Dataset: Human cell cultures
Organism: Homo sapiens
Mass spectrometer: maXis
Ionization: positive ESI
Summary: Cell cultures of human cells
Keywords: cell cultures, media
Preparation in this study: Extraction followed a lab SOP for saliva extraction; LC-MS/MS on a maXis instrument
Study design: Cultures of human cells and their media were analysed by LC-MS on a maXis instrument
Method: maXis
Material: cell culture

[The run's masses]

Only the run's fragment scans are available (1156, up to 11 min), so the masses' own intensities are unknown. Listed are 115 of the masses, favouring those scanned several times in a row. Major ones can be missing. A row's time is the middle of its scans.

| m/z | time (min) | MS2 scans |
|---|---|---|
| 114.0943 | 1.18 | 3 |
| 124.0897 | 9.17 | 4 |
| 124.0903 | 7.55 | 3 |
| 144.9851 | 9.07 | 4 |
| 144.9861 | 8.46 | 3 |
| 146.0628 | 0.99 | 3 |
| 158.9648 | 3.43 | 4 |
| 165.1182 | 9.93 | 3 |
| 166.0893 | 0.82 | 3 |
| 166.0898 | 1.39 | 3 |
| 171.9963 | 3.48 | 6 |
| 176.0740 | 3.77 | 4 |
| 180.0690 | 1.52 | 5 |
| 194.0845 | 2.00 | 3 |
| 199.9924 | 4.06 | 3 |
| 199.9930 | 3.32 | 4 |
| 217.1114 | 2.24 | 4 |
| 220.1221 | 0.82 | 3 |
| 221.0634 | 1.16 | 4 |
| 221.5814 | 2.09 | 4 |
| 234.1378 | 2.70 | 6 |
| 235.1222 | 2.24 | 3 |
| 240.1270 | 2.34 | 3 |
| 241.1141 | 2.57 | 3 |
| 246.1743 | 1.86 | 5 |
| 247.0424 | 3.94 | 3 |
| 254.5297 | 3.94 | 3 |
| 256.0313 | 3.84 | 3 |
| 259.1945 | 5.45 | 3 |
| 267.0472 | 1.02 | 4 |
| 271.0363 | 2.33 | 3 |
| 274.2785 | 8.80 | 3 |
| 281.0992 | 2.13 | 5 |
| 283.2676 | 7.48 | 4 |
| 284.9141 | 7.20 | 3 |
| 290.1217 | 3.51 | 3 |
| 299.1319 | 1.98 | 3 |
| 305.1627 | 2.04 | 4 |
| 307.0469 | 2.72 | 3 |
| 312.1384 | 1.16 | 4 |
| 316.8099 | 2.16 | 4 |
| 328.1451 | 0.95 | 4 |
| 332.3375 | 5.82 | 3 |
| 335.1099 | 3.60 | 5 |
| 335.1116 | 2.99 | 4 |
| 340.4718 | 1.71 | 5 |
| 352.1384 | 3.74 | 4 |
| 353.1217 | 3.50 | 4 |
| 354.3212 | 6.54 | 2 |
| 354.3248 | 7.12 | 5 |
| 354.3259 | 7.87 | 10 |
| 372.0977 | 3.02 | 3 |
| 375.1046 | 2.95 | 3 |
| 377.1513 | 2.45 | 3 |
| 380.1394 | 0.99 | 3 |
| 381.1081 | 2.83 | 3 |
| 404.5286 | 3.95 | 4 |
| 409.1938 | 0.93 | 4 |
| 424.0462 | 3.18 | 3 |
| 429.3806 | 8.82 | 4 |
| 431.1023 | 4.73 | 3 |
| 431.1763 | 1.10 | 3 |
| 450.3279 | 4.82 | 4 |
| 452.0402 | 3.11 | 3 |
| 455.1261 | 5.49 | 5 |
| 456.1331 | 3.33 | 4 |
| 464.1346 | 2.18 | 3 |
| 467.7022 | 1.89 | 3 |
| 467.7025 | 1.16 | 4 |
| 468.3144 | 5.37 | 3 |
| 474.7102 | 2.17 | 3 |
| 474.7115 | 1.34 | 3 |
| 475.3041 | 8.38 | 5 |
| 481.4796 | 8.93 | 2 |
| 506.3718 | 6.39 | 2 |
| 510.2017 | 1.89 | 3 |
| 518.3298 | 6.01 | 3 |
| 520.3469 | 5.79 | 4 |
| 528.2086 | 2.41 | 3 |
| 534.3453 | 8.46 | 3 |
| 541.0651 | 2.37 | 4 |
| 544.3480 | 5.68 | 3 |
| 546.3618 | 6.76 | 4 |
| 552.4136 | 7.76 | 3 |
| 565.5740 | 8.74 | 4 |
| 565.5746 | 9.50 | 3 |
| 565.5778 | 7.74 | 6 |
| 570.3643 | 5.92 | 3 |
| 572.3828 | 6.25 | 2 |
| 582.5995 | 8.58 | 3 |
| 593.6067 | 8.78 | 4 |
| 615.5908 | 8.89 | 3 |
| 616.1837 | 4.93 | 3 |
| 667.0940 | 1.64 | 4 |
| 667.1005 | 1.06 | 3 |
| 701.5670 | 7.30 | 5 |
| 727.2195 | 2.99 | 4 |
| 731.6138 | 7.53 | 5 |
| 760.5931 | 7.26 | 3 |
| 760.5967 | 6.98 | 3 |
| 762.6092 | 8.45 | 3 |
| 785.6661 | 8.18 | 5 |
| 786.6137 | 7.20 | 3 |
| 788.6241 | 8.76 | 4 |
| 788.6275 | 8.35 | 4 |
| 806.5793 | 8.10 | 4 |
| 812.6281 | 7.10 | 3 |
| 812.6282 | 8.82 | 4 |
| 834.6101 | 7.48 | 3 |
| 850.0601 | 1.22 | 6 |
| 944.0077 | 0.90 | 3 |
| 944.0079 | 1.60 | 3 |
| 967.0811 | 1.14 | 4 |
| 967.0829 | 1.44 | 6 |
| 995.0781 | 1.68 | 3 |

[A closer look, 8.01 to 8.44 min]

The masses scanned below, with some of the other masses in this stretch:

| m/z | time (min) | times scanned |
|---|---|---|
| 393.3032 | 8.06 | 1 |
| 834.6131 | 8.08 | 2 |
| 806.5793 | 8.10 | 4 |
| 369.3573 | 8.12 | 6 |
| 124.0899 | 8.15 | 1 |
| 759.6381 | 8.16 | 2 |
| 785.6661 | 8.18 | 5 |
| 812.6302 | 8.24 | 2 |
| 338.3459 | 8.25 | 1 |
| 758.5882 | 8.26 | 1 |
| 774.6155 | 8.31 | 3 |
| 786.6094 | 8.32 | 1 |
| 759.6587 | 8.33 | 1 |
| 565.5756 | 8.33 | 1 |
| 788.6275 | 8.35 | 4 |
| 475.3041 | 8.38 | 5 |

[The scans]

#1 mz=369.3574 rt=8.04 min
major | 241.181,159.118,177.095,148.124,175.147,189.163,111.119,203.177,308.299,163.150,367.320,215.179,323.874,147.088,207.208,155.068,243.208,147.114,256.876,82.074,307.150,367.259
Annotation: Low-mass fragments fit 163.150 C12H19+, 159.118 C12H15+.

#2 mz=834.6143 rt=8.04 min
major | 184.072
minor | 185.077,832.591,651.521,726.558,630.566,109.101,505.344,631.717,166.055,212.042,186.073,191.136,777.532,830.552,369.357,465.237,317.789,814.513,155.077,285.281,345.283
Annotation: Ion C48H85NO8P+, likely [M+H]+ of C48H84NO8P; structure open.
Assigned peaks: 184.072 C5H15NO4P+

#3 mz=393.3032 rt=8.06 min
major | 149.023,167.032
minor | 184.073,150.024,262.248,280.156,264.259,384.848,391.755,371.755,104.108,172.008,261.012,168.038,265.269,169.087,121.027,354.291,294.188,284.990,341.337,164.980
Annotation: Ion formula probably C22H42NaO4+. This scan alone may not settle the call.

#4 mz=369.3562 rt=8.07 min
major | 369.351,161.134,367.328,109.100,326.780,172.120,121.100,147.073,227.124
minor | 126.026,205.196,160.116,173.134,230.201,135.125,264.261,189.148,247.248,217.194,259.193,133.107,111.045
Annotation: Low-mass fragments fit 161.134 C12H17+.

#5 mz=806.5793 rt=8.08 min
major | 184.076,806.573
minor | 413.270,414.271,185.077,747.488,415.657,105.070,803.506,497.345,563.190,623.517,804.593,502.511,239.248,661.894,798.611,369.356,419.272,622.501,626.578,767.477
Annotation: Ion formula probably C45H86KNO6P+. This ion alone may not settle the call.

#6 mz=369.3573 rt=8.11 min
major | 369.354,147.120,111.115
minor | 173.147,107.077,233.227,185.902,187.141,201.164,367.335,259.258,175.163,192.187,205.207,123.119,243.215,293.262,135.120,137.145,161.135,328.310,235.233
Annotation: Ion formula probably C27H45+. The call may need more than this one scan.

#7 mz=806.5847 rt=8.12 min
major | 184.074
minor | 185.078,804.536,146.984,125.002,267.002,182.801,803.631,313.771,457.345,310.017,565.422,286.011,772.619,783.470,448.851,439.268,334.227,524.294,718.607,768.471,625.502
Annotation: A weak lead: PC 38:6, C46H80NO8P, [M+H]+. This scan alone may not settle the call.

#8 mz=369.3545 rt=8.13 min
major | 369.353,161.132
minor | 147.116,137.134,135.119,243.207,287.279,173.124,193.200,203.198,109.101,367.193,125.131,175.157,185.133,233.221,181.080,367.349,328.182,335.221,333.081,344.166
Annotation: Low-mass fragments fit 137.134 C10H17+. Candidate ion formulas, none certain: C27H45+, score 0.20.

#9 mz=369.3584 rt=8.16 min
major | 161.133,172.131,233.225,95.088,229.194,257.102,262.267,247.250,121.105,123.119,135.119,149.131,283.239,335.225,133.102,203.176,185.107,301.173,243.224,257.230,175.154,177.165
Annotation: Ion formula probably C27H45+. The call may need more than this one scan.

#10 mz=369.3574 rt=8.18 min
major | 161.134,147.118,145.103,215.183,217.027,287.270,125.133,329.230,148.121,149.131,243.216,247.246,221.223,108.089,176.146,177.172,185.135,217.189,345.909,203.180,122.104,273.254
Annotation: Ion formula probably C27H45+. The call may need more than this one scan.

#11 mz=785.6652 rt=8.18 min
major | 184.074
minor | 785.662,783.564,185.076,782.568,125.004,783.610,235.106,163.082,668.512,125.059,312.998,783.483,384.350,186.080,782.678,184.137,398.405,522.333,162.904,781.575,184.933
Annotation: Likely the lipid SM 40:2;O2 (C45H89N2O6P, [M+H]+).
Assigned peaks: 184.074 C5H15NO4P+; 785.662 C45H90N2O6P+ precursor

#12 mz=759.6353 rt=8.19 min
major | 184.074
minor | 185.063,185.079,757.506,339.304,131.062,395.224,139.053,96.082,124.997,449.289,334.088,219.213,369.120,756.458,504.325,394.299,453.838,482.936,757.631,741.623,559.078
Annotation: Likely the lipid SM 38:1;O2 (C43H87N2O6P, [M+H]+).

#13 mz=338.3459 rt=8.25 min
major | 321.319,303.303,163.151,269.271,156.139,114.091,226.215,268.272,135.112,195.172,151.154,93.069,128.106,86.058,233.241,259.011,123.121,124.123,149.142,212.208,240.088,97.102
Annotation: Likely the lipid FA 22:1 amide (C22H43NO, [M+H]+).

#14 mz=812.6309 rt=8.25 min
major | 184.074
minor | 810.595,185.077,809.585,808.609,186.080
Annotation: Likely the lipid PC 38:3 (C46H86NO8P, [M+H]+). This scan alone may not settle the call.
Assigned peaks: 184.074 C5H15NO4P+

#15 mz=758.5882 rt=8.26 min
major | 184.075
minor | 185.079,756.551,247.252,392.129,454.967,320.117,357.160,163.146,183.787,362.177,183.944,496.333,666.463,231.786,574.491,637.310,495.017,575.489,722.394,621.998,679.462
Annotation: A weak lead: SM 36:4;O3, C41H77N2O7P, [M+NH4]+. This scan alone may not settle the call.

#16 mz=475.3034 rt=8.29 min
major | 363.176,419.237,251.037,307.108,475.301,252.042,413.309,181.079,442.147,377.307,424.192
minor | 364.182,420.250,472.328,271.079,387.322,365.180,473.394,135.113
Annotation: Ion formula C28H44O4P+; adduct and structure open. This scan alone may not settle the call.

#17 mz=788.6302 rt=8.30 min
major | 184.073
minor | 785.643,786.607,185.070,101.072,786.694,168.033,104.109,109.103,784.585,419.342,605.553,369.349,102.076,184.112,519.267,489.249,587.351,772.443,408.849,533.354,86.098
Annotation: Ion C44H87NO8P+, likely [M+H]+ of C44H86NO8P; structure open. This scan alone may not settle the call.
Assigned peaks: 184.073 C5H15NO4P+

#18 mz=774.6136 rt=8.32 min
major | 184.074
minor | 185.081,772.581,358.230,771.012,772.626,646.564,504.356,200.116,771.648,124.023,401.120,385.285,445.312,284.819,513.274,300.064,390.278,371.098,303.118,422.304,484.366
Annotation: Ion formula probably C42H85N3O7P+.
Assigned peaks: 185.081 C9H13O4+

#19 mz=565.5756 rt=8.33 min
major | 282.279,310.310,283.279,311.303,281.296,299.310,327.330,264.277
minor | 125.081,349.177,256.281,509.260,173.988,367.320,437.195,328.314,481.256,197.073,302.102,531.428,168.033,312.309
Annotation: [M+H]+ of C36H72N2O2; probably N-[2-(hexadecanoylamino)ethyl]octadecanamide, CCCCCCCCCCCCCCCCCC(=O)NCCNC(=O)CCCCCCCCCCCCCCC or a near isomer. This scan alone may not settle the call.
Assigned peaks: 281.296 C18H37N2+; 282.279 C18H36NO+; 283.279 C17H35N2O+; 299.310 C18H39N2O+; 310.310 C20H40NO+; 327.330 C21H43O2+

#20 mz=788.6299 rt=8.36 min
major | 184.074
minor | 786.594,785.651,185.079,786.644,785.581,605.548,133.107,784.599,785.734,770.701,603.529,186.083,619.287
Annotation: Ion C44H87NO8P+, likely [M+H]+ of C44H86NO8P; structure open. This scan alone may not settle the call.
Assigned peaks: 184.074 C5H15NO4P+

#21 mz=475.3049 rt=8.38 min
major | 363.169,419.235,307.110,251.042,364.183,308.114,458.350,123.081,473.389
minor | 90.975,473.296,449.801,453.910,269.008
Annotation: Ion formula probably C28H44O4P+.

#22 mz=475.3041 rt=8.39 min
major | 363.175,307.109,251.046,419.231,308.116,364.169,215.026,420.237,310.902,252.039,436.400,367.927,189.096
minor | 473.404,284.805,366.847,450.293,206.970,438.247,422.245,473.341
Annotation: Ion formula probably C28H44O4P+.
Assigned peaks: 251.046 C12H12O4P+; 307.109 C16H20O4P+; 363.175 C20H28O4P+
Possible structures for C28H43O4P [M+H]+ (probability): bis(2,4-ditert-butylphenyl) hydrogen phosphate, CC(C)(C)c1ccc(OP(=O)(O)Oc2ccc(C(C)(C)C)cc2C(C)(C)C)c(C(C)(C)C)c1 0.27; not listed 0.73

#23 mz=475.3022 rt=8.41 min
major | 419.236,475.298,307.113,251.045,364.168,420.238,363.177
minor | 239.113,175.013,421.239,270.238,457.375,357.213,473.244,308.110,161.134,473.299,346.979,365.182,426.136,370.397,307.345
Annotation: Tentatively bis(2,4-ditert-butylphenyl) hydrogen phosphate, CC(C)(C)c1ccc(OP(=O)(O)Oc2ccc(C(C)(C)C)cc2C(C)(C)C)c(C(C)(C)C)c1 (C28H43O4P, [M+H]+). This scan alone may not settle the call.
Assigned peaks: 161.134 C12H17+; 251.045 C12H12O4P+; 307.113 C16H20O4P+; 363.177 C20H28O4P+; 419.236 C24H36O4P+ (loss of C4H8); 475.298 C28H44O4P+ precursor
Possible structures for C28H43O4P [M+H]+ (probability): bis(2,4-ditert-butylphenyl) hydrogen phosphate, CC(C)(C)c1ccc(OP(=O)(O)Oc2ccc(C(C)(C)C)cc2C(C)(C)C)c(C(C)(C)C)c1 0.54; not listed 0.46

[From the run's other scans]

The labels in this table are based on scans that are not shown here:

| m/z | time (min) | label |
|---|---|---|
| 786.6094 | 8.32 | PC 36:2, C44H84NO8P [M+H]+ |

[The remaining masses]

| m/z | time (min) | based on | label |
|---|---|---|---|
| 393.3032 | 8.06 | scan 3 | tentatively C22H42NaO4+ |
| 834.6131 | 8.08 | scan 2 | probably C48H84NO8P [M+H]+ |
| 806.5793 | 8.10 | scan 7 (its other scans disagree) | tentatively PC 38:6, C46H80NO8P [M+H]+ |
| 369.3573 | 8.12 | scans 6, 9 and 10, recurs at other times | tentatively C27H45+ (perhaps background, or a peak's tail) |
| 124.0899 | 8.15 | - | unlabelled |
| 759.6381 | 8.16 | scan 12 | likely SM 38:1;O2, C43H87N2O6P [M+H]+ |
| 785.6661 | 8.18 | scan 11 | likely SM 40:2;O2, C45H89N2O6P [M+H]+ |
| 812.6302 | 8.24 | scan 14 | likely PC 38:3, C46H86NO8P [M+H]+ |
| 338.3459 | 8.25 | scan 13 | likely FA 22:1 amide, C22H43NO [M+H]+, usually a lab contaminant |
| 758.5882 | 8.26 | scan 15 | tentatively SM 36:4;O3, C41H77N2O7P [M+NH4]+ |
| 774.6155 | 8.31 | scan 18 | tentatively C42H85N3O7P+ |
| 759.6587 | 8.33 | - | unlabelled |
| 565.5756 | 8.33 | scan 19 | likely N-[2-(hexadecanoylamino)ethyl]octadecanamide or an isomer, C36H72N2O2 [M+H]+, usually a lab contaminant |
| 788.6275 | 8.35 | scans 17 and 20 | probably C44H86NO8P [M+H]+ |
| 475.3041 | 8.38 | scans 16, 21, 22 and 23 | tentatively bis(2,4-ditert-butylphenyl) hydrogen phosphate, C28H43O4P [M+H]+, usually a lab contaminant |